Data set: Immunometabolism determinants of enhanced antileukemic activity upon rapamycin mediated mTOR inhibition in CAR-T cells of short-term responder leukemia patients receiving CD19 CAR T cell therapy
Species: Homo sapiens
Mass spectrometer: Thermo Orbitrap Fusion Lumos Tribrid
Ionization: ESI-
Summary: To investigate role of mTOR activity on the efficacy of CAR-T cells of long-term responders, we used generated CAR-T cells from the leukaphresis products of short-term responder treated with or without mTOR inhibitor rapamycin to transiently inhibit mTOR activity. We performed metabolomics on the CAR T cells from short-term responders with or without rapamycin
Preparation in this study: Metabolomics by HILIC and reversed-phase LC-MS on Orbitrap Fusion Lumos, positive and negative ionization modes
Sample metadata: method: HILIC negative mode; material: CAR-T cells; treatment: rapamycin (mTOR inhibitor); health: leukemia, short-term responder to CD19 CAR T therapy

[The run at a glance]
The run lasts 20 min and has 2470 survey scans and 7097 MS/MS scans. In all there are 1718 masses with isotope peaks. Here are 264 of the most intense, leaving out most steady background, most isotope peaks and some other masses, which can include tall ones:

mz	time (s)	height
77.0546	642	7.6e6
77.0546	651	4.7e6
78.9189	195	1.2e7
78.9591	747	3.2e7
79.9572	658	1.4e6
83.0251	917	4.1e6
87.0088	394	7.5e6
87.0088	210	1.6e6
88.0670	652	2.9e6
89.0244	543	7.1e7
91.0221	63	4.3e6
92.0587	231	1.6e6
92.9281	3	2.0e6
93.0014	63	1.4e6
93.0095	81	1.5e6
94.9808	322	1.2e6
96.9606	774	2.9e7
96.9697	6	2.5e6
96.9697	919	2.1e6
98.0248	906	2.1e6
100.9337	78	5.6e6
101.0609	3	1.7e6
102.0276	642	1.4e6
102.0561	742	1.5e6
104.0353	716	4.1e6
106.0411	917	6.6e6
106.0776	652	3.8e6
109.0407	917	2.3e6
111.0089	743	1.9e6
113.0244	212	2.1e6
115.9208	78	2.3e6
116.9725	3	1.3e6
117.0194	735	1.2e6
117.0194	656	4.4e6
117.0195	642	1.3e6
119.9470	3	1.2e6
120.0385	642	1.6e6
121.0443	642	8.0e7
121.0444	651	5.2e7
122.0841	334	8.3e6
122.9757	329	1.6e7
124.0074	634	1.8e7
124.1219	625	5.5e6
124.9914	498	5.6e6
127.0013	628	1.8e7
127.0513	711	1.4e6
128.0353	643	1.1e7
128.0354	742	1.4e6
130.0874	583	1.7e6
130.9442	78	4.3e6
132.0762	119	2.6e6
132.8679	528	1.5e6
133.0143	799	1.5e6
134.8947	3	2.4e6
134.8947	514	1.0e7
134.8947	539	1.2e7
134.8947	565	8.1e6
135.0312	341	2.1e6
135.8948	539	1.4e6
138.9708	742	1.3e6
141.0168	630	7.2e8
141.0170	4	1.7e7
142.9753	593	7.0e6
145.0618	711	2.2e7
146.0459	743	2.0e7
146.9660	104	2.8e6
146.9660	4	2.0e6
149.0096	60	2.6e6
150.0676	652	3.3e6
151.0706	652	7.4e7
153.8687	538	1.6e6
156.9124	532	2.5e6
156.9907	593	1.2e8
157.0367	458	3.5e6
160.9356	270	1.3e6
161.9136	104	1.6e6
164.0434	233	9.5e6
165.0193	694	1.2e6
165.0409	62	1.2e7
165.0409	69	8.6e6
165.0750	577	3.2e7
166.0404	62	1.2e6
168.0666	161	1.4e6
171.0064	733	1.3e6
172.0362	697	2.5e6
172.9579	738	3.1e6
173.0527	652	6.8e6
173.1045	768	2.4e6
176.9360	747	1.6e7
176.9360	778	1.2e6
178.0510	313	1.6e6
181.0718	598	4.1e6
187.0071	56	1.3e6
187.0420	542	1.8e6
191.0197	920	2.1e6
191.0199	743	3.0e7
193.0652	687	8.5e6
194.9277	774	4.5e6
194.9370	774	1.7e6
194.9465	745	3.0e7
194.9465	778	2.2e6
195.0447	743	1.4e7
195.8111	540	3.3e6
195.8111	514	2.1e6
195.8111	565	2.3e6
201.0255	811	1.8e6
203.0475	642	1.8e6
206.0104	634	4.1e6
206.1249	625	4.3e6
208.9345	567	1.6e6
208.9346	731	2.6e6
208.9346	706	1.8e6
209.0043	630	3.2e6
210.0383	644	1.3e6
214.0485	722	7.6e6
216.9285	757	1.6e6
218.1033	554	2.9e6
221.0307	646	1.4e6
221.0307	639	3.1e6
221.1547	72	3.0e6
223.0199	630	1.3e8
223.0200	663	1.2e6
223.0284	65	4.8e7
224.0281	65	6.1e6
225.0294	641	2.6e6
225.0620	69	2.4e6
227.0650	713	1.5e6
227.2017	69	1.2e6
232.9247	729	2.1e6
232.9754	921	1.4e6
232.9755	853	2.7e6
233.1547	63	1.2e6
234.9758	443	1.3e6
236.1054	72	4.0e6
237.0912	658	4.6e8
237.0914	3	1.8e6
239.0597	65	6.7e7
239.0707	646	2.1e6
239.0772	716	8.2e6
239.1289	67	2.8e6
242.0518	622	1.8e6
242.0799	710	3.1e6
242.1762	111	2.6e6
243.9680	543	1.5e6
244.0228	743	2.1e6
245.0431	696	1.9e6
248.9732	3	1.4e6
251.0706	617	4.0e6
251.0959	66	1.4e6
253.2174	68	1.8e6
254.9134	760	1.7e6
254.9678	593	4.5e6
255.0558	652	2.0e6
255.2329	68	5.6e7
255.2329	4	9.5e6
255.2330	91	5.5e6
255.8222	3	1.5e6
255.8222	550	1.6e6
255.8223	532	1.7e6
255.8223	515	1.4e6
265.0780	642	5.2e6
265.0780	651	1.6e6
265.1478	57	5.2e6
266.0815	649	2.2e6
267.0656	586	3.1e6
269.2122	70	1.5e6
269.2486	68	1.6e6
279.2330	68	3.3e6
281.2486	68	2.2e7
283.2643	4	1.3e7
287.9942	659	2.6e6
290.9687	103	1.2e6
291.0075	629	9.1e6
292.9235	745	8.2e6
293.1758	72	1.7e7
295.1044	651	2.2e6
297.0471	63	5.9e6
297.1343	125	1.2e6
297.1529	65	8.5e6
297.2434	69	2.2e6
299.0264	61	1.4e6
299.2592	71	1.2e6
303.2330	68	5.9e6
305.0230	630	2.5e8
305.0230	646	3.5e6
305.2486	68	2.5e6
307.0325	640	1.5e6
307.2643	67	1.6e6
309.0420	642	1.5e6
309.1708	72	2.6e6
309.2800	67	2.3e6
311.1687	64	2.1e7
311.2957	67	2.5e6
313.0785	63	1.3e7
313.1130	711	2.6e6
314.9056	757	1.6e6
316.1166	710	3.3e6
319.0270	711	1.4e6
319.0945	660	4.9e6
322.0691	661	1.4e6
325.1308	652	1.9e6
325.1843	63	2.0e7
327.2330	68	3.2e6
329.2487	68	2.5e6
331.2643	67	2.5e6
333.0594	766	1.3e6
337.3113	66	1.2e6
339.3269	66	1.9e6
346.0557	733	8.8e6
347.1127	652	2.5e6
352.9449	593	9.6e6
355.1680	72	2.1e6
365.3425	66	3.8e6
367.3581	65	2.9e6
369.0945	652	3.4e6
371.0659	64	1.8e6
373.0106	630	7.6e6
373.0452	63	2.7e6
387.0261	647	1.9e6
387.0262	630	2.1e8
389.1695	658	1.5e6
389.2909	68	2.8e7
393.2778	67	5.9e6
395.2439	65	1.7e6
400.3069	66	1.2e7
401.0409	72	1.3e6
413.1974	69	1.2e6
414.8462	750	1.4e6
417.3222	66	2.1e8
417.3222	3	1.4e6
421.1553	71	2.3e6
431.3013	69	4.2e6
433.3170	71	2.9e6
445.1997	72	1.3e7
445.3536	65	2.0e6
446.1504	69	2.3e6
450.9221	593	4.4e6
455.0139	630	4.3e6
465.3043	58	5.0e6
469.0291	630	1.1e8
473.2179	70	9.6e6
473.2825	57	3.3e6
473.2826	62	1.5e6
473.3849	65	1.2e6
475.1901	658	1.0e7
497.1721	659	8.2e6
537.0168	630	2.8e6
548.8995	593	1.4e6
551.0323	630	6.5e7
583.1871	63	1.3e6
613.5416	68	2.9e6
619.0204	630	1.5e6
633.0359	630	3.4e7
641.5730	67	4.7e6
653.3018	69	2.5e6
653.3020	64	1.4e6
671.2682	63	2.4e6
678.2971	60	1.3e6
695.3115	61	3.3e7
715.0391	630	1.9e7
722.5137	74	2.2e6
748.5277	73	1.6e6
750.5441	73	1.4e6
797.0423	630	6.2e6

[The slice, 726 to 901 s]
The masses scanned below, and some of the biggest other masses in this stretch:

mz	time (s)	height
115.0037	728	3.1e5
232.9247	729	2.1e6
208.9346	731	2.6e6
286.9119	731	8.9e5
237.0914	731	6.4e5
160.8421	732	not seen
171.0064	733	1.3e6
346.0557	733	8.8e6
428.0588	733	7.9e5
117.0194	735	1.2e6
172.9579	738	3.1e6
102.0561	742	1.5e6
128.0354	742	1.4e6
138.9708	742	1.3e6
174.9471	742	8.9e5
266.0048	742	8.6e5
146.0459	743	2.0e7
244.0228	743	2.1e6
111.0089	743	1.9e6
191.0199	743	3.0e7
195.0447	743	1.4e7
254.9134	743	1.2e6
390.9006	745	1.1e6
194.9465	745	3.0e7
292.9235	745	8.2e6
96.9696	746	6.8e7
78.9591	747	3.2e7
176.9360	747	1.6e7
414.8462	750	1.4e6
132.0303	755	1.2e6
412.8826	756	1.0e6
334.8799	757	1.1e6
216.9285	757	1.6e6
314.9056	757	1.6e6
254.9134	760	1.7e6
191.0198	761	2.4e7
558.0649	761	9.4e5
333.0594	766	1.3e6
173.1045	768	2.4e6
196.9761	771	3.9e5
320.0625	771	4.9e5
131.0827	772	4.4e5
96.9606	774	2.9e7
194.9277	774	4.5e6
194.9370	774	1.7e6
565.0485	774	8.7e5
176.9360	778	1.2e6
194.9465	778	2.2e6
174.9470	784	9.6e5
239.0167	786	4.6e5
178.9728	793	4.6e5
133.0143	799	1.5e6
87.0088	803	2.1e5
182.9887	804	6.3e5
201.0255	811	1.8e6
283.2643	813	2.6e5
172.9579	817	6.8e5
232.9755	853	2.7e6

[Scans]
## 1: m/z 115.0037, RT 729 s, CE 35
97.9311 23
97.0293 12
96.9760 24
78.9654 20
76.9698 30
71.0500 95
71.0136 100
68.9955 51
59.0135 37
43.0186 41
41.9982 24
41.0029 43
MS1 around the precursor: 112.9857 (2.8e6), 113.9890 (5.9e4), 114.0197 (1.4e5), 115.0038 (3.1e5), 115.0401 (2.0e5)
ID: Composition C4H3O4-; not identified further.

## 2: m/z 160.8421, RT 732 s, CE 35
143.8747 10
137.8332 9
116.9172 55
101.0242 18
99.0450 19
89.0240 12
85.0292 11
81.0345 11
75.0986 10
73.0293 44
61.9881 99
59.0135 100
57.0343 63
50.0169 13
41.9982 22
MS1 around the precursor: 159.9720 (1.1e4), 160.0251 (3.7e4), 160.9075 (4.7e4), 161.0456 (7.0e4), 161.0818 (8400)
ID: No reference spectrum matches. Formula: undetermined.

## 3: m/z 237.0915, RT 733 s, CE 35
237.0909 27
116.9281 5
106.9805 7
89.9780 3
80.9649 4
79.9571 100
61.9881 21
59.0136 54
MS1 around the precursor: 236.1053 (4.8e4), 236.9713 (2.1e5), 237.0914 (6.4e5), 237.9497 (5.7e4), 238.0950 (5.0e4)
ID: Composition C8H17N2O4S-; not identified further. (p = 1.00). Class: Diazinanes.
Annotated peaks:
59.0136 C2H3O2- loss of C6H14N2O2S
80.9649 HO3S- loss of C8H16N2O
106.9805 C2H3O3S- loss of C6H14N2O
237.0909 precursor

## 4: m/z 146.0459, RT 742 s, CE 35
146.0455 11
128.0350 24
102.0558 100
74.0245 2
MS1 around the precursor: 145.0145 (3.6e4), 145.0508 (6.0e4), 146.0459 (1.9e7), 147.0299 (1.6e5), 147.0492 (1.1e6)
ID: Composition C5H8NO4-; not identified further. (p = 1.00). Class: Carboxylic acids and derivatives.
Annotated peaks:
102.0558 C4H8NO2- loss of CO2
128.0350 C5H6NO3- loss of H2O
146.0455 precursor

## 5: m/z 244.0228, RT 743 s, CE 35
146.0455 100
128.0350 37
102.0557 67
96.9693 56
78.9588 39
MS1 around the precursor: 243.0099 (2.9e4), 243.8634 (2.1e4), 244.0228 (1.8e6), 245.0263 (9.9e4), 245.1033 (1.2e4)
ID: Tentative composition C5H11NO8P-. (p = 0.72). Class: Carboxylic acids and derivatives.
Annotated peaks:
78.9588 O3P- loss of C5H11NO5
96.9693 H2O4P- loss of C5H9NO4
102.0557 C4H8NO2- loss of CH3O6P
128.0350 C5H6NO3-
146.0455 C5H8NO4- loss of H3PO4

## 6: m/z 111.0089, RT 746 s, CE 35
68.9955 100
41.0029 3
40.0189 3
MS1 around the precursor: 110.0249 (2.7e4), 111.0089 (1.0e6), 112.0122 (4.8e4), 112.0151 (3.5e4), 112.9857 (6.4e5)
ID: Composition C5H3O3-; not identified further. This scan alone may not settle the call. Some main peaks are unassigned, so the spectrum may be mixed.

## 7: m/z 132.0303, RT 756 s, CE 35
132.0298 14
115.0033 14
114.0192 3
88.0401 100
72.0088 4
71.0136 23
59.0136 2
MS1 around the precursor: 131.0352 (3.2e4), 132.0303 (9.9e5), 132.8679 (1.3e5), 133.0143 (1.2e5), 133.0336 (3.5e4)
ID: Composition C4H6NO4-; not identified further. (p = 1.00). Class: Carboxylic acids and derivatives.
Annotated peaks:
71.0136 C3H3O2- loss of CH3NO2
88.0401 C3H6NO2- loss of CO2
115.0033 C4H3O4- loss of NH3
132.0298 precursor

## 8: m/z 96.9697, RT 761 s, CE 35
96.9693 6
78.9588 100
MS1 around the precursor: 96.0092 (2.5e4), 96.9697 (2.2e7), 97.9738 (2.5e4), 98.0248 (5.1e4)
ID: Composition H2O4P-; not identified further. May be an in-source fragment. (p = 0.97).
Annotated peaks:
78.9588 O3P- loss of H2O
96.9693 precursor

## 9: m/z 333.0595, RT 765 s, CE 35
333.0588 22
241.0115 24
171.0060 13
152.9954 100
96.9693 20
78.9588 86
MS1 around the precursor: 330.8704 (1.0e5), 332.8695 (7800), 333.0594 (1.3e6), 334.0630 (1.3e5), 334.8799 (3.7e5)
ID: Ion C9H18O11P-, likely [M-H]- of C9H19O11P; structure open. (p = 0.99). Class: Glycerophospholipids.
Annotated peaks:
78.9588 O3P-
96.9693 H2O4P-
152.9954 C3H6O5P- loss of C6H12O6
171.0060 C3H8O6P- loss of C6H10O5
241.0115 C6H10O8P- loss of C3H8O3
333.0588 precursor
Chance of each structure for C9H19O11P [M-H]-:
0.49 Glycerylphosphoinositol, O=P(O)(OCC(O)CO)OC1C(O)C(O)C(O)C(O)C1O
0.07 O=P(O)(OCC(O)CO)OC1OC(CO)C(O)C(O)C1O
0.03 O=P(O)(OC(CO)CO)OC1C(O)C(O)C(O)C(O)C1O (in silico)
0.41 other

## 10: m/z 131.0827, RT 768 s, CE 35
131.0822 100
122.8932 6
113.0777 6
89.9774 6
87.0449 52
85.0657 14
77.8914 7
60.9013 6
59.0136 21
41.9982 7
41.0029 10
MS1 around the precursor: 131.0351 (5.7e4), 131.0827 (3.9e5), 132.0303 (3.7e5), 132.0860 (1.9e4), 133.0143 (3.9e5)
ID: Ion C5H11N2O2-, likely [M-H]- of C5H12N2O2; structure open. (p = 0.94).
Annotated peaks:
41.0029 C2HO- loss of C3H10N2O
41.9982 CNO- loss of C4H11NO
59.0136 C2H3O2- loss of C3H8N2
87.0449 C4H7O2- loss of CH4N2
131.0822 precursor

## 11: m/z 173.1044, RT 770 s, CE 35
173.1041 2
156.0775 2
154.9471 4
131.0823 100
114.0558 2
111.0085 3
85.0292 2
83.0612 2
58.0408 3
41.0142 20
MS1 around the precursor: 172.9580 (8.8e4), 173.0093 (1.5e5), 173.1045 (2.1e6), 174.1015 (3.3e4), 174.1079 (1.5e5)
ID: Composition C6H13N4O2-; not identified further. (p = 1.00). Class: Carboxylic acids and derivatives.
Annotated peaks:
131.0823 C5H11N2O2- loss of CH2N2
173.1041 precursor

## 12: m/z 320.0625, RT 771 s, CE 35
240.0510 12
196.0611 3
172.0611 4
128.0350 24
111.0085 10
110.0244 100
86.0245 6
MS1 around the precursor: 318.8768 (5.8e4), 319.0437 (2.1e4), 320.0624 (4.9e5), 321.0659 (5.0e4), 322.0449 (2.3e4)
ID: Ion C11H14NO10-, likely [M-H]- of C11H15NO10; structure open. (p = 1.00). Class: Carboxylic acids and derivatives.
Annotated peaks:
86.0245 C3H4NO2-
110.0244 C5H4NO2-
111.0085 C5H3O3-
128.0350 C5H6NO3- loss of C6H8O7
172.0611 C7H10NO4- loss of C4H4O6
240.0510 C10H10NO6- loss of CH4O4
Chance of each structure for C11H15NO10 [M-H]-:
0.47 O=C(O)CCC(NC(=O)CC(O)(CC(=O)O)C(=O)O)C(=O)O
0.30 O=C(O)CCC(NC(=O)C(O)(CC(=O)O)CC(=O)O)C(=O)O
0.23 other

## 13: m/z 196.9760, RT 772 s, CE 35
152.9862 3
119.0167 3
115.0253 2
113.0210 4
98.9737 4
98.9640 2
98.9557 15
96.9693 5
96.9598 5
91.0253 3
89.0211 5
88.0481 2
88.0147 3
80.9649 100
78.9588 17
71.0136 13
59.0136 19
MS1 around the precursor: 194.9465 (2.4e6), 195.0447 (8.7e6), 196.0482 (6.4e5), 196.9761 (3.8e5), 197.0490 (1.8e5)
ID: Ion C4H5O7S-, likely [M-H]- of C4H6O7S; structure open. (p = 0.99).
Annotated peaks:
59.0136 C2H3O2- loss of C2H2O5S
71.0136 C3H3O2- loss of CH2O5S
80.9649 HO3S- loss of C4H4O4
96.9598 HO4S- loss of C4H4O3
Chance of each structure for C4H6O7S [M-H]-:
0.20 Sulfosuccinic acid, O=C(O)CC(C(=O)O)S(=O)(=O)O
0.80 other

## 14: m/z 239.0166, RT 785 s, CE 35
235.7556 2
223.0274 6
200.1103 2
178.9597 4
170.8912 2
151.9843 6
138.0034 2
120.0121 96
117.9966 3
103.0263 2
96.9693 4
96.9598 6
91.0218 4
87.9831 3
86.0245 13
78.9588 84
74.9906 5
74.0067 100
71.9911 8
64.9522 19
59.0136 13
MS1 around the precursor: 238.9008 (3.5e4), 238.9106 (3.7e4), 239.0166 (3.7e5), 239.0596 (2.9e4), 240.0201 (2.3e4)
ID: Cystine, NC(CSSCC(N)C(=O)O)C(=O)O; C6H12N2O4S2, [M-H]-. No standard was run. (p = 0.92). Class: Carboxylic acids and derivatives.
Annotated peaks:
59.0136 C2H3O2- acetate or sugar cross-ring ion
64.9522 HS2- loss of C6H10N2O4
71.9911 C2H2NS- loss of C4H9NO4S
74.0067 C2H4NS- loss of C4H7NO4S
74.9906 C2H3OS- loss of C4H8N2O3S
86.0245 C3H4NO2- loss of C3H7NO2S2
96.9598 HO4S- loss of C6H10N2S
120.0121 C3H6NO2S- loss of C3H5NO2S
151.9843 C3H6NO2S2- loss of C3H5NO2
Chance of each structure for C6H12N2O4S2 [M-H]-:
0.92 Cystine, NC(CSSCC(N)C(=O)O)C(=O)O
0.08 other

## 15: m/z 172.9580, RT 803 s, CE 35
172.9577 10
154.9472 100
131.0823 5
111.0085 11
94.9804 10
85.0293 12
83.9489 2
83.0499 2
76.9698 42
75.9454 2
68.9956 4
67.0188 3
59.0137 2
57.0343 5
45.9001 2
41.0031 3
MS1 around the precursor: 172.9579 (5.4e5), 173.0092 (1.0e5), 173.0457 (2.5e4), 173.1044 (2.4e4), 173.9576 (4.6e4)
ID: Reads as inorganic or metal-containing ion. (p = 0.80)

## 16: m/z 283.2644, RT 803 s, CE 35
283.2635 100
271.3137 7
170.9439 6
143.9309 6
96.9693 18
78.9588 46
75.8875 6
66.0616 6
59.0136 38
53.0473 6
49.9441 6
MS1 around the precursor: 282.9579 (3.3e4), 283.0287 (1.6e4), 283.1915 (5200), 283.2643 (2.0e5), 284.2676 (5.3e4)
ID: Composition C18H35O2-; not identified further.

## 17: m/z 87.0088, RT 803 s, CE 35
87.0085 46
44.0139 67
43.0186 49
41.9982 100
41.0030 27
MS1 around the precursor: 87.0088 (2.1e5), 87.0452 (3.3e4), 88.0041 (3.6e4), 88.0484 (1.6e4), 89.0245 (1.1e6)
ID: Composition C3H3O3-; not identified further. May be an in-source fragment. Some main peaks are unassigned, so the spectrum may be mixed.

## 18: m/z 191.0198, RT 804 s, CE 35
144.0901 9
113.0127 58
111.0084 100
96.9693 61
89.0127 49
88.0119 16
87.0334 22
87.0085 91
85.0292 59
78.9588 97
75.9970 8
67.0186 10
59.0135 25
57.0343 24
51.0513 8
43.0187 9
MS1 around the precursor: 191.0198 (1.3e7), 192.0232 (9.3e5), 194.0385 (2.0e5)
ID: Likely Citric acid, O=C(O)CC(O)(CC(=O)O)C(=O)O (C6H8O7, [M-H]-). (p = 0.73). Class: Carboxylic acids and derivatives.
Annotated peaks:
43.0187 C2H3O- loss of C4H4O6
57.0343 C3H5O- loss of C3H2O6
59.0135 C2H3O2- acetate or sugar cross-ring ion
67.0186 C4H3O- loss of C2H4O6
85.0292 C4H5O2- loss of C2H2O5
87.0085 C3H3O3- loss of C3H4O4
111.0084 C5H3O3- loss of CH4O4
Chance of each structure for C6H8O7 [M-H]-:
0.73 Citric acid, O=C(O)CC(O)(CC(=O)O)C(=O)O
0.06 2-(dioxiran-3-ylmethyl)-2-hydroxybutanedioic acid, O=C(O)CC(O)(CC1OO1)C(=O)O
0.03 2-[(3R)-3,5,5-trihydroxy-2-oxooxolan-3-yl]acetic acid, O=C(O)CC1(O)CC(O)(O)OC1=O
0.03 2-hydroxypropane-1,1,3-tricarboxylic acid, O=C(O)CC(O)C(C(=O)O)C(=O)O
0.15 other

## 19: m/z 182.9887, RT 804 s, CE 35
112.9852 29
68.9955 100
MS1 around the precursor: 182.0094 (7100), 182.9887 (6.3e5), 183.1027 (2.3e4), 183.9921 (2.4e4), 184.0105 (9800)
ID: Composition C3HF6O2-; not identified further. (p = 0.93). Class: Organooxygen compounds. This scan alone may not settle the call.
Annotated peaks:
68.9955 CF3- loss of C2HF3O2
112.9852 C2F3O2- loss of CHF3

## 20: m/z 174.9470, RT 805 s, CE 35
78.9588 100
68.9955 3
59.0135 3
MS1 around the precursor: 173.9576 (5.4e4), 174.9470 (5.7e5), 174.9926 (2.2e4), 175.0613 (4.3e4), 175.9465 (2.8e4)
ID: Reads as inorganic or metal-containing ion. This scan alone may not settle the call. (p = 0.78)

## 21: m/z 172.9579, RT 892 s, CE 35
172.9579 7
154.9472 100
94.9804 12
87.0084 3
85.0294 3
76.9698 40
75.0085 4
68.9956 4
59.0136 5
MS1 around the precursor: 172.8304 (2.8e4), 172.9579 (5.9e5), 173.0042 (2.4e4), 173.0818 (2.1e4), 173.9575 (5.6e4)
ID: Reads as inorganic or metal-containing ion. (p = 0.80)

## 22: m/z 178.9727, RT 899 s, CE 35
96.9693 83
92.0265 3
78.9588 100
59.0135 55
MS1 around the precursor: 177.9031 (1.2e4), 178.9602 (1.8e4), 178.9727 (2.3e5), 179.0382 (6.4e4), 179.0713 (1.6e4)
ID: Reads as salt cluster ion (C2H5O6PNa-). (p = 0.96)

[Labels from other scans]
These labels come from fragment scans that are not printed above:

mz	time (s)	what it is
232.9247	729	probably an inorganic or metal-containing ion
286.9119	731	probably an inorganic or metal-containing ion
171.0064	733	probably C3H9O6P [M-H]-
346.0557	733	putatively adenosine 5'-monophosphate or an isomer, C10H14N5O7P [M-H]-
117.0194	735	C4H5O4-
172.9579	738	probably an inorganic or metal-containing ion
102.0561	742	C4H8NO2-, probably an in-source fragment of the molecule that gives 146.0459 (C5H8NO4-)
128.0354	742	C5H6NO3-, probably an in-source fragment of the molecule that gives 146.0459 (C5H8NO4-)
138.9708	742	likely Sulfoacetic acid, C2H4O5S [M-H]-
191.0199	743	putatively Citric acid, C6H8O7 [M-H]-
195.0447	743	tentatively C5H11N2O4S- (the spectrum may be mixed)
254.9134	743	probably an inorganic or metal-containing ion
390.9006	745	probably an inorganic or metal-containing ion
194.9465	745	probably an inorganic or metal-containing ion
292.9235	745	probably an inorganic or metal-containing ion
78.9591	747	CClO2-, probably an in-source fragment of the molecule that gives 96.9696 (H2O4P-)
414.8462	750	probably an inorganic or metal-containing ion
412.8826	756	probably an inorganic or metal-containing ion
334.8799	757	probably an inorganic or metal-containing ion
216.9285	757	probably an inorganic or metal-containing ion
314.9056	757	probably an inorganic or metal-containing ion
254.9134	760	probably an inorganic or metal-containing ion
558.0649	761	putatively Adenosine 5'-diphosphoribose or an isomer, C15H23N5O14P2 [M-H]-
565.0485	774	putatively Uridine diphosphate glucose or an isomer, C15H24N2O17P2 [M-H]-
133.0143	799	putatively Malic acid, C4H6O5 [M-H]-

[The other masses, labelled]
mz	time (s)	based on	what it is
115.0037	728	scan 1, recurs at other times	probably C4H3O4- (perhaps background, or a peak's tail)
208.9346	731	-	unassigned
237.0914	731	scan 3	C8H17N2O4S-
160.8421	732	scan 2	unassigned
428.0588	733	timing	probably [M-H+CH3COONa]- of the molecule that gives 346.0557 (putatively adenosine 5'-monophosphate or an isomer)
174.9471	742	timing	probably [M+Cl]- of the molecule that gives 138.9708 (likely Sulfoacetic acid)
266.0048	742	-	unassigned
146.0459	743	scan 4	C5H8NO4-
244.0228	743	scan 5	tentatively C5H11NO8P-
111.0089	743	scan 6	probably C5H3O3- (the spectrum may be mixed)
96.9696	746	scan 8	probably H2O4P-
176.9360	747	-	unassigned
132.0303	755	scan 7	C4H6NO4-
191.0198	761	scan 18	likely Citric acid, C6H8O7 [M-H]-
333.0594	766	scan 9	probably C9H19O11P [M-H]-
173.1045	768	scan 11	C6H13N4O2-
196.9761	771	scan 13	probably C4H6O7S [M-H]-
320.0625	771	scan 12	probably C11H15NO10 [M-H]-
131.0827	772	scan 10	probably C5H12N2O2 [M-H]-
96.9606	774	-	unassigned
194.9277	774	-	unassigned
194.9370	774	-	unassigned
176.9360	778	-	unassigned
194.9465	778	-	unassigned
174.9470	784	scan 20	probably an inorganic or metal-containing ion
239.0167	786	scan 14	Cystine, C6H12N2O4S2 [M-H]-
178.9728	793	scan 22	probably a salt cluster ion
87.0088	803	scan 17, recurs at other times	probably C3H3O3- (the spectrum may be mixed) (perhaps background, or a peak's tail)
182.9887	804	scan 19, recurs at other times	probably C3HF6O2- (perhaps background, or a peak's tail)
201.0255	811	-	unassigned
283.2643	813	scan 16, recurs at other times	probably C18H35O2- (perhaps background, or a peak's tail)
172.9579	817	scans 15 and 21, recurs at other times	probably an inorganic or metal-containing ion (perhaps background, or a peak's tail)
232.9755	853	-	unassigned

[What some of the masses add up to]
- At 733 s, 2 masses probably come from one molecule, putatively adenosine 5'-monophosphate or an isomer (C10H14N5O7P): 346.0557 [M-H]- and 428.0588 [M-H+CH3COONa]-.
- At 742 s, 2 masses probably come from one molecule, likely Sulfoacetic acid (C2H4O5S): 138.9708 [M-H]- and 174.9471 [M+Cl]-.